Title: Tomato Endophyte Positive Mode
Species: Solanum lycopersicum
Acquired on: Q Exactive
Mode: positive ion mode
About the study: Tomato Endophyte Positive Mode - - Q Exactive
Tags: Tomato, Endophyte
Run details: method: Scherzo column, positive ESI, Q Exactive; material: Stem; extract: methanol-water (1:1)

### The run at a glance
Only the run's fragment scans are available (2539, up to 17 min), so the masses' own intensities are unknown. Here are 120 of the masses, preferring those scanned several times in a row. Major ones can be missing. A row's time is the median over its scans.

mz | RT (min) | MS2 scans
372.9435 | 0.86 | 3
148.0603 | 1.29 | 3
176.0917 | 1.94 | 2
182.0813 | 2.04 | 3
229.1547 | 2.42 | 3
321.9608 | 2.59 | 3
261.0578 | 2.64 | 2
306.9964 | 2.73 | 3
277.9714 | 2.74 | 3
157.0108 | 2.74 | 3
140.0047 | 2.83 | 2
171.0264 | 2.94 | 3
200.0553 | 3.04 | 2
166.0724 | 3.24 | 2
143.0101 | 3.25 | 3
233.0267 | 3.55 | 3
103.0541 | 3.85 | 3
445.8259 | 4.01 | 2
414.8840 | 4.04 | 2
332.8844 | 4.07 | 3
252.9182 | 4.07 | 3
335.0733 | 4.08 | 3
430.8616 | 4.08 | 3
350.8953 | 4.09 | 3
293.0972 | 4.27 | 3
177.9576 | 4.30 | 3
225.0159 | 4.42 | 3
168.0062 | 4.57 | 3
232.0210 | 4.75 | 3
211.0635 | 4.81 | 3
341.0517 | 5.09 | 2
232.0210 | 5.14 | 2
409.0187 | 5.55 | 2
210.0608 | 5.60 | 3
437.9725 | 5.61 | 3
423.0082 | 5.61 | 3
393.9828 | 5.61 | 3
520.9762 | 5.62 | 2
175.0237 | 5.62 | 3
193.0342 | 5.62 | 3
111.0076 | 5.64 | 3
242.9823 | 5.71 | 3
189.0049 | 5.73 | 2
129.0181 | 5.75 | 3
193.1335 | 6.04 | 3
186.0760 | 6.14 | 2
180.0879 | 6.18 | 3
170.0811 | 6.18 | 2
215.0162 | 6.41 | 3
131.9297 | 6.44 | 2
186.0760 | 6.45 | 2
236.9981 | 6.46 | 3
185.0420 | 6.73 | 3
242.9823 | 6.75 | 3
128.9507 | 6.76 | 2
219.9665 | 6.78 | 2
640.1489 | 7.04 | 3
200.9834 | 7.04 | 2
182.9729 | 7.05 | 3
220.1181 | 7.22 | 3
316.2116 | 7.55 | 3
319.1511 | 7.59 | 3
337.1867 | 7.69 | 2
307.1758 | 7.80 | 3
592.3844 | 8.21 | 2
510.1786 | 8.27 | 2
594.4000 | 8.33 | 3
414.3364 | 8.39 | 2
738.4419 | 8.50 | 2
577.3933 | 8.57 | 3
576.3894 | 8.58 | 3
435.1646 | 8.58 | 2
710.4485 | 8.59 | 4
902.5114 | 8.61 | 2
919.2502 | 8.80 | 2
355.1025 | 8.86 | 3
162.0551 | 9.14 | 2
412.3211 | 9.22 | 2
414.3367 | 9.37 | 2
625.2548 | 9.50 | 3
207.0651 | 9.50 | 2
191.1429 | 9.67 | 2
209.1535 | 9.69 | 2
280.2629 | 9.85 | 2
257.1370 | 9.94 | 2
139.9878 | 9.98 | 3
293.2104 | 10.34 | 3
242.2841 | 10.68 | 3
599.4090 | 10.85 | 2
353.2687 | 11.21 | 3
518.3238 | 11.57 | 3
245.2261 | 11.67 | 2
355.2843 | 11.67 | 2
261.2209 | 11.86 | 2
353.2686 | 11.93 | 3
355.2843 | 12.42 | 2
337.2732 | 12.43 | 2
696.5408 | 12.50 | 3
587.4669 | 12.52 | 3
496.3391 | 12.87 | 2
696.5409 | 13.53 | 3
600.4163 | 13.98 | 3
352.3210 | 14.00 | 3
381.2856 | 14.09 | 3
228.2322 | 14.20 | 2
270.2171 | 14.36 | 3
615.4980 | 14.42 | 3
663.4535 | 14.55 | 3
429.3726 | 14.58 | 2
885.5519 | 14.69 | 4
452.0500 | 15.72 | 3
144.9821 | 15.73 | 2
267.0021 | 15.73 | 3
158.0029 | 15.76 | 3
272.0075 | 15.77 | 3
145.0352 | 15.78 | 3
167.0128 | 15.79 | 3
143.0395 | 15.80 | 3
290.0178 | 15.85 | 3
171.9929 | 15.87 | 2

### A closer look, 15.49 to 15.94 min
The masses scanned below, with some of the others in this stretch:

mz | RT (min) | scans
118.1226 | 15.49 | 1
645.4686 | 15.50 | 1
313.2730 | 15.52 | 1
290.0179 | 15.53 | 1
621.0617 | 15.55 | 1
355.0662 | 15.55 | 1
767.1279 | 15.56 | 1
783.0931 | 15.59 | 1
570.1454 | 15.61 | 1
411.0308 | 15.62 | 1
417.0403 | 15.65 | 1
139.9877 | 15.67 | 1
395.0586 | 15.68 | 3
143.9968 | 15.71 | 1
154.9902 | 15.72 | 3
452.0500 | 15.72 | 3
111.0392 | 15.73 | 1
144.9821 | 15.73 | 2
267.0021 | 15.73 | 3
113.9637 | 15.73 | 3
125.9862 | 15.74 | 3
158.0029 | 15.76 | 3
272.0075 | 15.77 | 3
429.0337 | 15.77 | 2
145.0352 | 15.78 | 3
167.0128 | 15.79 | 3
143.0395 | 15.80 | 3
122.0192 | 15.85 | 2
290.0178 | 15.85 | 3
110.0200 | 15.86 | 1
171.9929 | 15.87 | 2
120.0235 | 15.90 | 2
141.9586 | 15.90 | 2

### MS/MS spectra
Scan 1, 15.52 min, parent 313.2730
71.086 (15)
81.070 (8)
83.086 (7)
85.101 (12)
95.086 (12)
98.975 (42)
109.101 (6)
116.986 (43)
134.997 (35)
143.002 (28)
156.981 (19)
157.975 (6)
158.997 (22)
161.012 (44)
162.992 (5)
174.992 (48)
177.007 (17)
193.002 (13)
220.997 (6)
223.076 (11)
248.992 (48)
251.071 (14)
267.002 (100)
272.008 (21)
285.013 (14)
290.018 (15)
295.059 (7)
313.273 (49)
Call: Tentative composition C19H37O3+. This scan alone may not settle the call. Much of the strong signal is not assigned to this ion.

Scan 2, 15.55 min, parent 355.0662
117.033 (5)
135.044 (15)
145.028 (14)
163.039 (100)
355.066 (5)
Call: Ion C15H15O10+, likely [M+H]+ of C15H14O10; structure open.
Candidates, with the chance of each:
O=C(C=Cc1ccc(O)c(O)c1)OC1C(O)C(=O)OC1C(O)C(=O)O as [M+H]+, p=0.08
2-O-caffeoylglucaric acid, O=C(C=Cc1ccc(O)c(O)c1)OC(C(=O)O)C(O)C(O)C(O)C(=O)O as [M+H-H2O]+, p=0.06
2-caffeoylisocitric acid, O=C(O)CC(C(=O)O)C(OC(=O)C=Cc1ccc(O)c(O)c1)C(=O)O as [M+H]+, p=0.05
O=C(O)CC(CC(=O)O)(OC(=O)C=Cc1ccc(O)c(O)c1)C(=O)O as [M+H]+, p=0.04
not listed, p=0.77

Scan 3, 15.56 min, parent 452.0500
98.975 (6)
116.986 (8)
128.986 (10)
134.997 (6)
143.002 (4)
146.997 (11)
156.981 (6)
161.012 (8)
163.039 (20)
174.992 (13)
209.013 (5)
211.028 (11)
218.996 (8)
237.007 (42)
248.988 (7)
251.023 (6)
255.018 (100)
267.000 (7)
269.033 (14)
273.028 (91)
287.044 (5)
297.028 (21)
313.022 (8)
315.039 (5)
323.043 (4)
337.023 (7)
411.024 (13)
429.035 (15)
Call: Reads as metal adduct ion.

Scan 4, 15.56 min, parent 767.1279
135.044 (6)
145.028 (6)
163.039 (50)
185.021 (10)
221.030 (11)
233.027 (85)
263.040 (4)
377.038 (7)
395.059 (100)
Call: The ion is C30H32NaO22+. Class: Organooxygen compounds.

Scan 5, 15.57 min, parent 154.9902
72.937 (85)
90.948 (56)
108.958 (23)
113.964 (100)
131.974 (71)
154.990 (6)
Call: Reads as inorganic or metal-containing ion.

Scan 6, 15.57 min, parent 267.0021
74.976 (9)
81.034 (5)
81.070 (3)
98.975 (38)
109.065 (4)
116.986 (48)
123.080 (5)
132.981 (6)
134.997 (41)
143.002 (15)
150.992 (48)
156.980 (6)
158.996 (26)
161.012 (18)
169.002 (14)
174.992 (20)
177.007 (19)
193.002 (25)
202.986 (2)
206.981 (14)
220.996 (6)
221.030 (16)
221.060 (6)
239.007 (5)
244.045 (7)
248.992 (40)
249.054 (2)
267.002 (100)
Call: Reads as metal adduct ion.

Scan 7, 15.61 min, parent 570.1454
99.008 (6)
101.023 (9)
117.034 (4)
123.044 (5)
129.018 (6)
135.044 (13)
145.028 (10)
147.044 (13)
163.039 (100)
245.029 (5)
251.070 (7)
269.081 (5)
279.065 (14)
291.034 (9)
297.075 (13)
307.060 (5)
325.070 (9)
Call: C24H28NO15+ fits the precursor's mass; [M+NH4]+ of C24H24O15. Structure not assigned.

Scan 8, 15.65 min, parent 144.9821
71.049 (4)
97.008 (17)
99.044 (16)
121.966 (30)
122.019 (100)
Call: Reads as inorganic or metal-containing ion. This scan alone may not settle the call.

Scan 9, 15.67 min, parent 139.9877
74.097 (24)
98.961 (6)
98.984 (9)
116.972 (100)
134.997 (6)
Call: Reads as inorganic or metal-containing ion.

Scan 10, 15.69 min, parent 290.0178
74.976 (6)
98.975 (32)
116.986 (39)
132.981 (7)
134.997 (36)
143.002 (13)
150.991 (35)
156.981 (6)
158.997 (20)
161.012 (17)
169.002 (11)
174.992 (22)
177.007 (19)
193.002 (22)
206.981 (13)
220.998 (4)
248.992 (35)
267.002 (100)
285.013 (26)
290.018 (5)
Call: Reads as metal adduct ion.

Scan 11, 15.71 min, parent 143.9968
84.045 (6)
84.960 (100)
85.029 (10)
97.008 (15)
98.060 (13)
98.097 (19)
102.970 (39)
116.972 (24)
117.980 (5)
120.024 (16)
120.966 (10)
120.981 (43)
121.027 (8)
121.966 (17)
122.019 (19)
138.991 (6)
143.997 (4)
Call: Reads as inorganic or metal-containing ion. This scan alone may not settle the call.

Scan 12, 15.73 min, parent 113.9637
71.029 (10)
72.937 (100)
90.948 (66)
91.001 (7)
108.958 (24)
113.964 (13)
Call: Probably not a sample metabolite as such: iron adduct ion, FeC2H4NO+.

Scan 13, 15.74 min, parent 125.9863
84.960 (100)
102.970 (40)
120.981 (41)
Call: Probably not a sample metabolite as such: calcium adduct ion, CaC3H4NO2+.

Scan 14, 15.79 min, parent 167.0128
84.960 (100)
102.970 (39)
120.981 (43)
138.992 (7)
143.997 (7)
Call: Reads as inorganic or metal-containing ion.

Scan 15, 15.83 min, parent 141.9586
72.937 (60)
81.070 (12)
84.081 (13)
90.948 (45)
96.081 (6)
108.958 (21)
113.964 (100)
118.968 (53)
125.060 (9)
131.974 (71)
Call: Reads as inorganic or metal-containing ion.

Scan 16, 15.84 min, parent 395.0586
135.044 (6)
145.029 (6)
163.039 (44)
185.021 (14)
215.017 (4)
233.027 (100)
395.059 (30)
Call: [M+Na]+ of C15H16O11; best candidate, uncertain: 2-O-caffeoylglucaric acid, O=C(C=Cc1ccc(O)c(O)c1)OC(C(=O)O)C(O)C(O)C(O)C(=O)O. Class: Organooxygen compounds.
Candidates for C15H16O11 [M+Na]+, with the chance of each:
2-O-caffeoylglucaric acid, O=C(C=Cc1ccc(O)c(O)c1)OC(C(=O)O)C(O)C(O)C(O)C(=O)O, p=0.60
O=C(C=Cc1ccc(O)c(O)c1)OC(=O)C(O)C(O)C(O)C(O)C(=O)O, p=0.04
not listed, p=0.36

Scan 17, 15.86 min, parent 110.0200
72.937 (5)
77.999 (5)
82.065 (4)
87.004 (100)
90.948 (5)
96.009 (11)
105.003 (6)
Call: Reads as inorganic or metal-containing ion.

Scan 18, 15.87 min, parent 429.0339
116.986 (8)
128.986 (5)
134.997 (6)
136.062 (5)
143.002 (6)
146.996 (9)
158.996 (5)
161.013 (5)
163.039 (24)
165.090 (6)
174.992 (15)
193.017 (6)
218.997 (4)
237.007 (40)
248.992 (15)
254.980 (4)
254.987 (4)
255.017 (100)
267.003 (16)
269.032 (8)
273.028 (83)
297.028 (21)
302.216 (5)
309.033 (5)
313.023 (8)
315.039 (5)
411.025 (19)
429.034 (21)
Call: Reads as metal adduct ion.

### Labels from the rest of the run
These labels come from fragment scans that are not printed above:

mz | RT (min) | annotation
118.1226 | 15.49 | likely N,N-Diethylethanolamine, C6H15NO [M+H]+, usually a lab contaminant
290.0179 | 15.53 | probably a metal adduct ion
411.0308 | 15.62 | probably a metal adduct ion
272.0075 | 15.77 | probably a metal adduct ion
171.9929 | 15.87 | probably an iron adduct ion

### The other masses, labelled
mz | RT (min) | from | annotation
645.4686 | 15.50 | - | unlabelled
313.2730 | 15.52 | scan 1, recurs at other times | tentatively C19H37O3+ (the spectrum may be mixed) (perhaps background, or a peak's tail)
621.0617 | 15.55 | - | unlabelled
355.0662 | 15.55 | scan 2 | probably C15H14O10 [M+H]+
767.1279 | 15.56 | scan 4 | C30H32NaO22+
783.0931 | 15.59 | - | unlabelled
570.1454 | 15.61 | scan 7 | probably C24H24O15 [M+NH4]+
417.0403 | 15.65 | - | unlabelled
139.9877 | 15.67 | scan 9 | probably an inorganic or metal-containing ion
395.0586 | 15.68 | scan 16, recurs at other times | tentatively 2-O-caffeoylglucaric acid, C15H16O11 [M+Na]+ (perhaps background, or a peak's tail)
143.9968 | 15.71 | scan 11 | probably an inorganic or metal-containing ion
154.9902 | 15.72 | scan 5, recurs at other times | probably an inorganic or metal-containing ion (perhaps background, or a peak's tail)
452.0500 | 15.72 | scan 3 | probably a metal adduct ion
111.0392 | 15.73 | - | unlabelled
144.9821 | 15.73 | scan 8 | probably an inorganic or metal-containing ion
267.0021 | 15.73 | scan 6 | probably a metal adduct ion
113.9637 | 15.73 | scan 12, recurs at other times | probably an iron adduct ion (perhaps background, or a peak's tail)
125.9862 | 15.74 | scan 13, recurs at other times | probably a calcium adduct ion (perhaps background, or a peak's tail)
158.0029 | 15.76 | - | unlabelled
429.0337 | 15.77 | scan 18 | probably a metal adduct ion
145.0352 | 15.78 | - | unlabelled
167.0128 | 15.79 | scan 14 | probably an inorganic or metal-containing ion
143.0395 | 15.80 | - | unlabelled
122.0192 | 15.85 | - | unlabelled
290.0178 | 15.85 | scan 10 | probably a metal adduct ion
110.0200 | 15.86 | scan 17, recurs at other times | probably an inorganic or metal-containing ion (perhaps background, or a peak's tail)
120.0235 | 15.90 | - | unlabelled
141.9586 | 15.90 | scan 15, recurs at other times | probably an inorganic or metal-containing ion (perhaps background, or a peak's tail)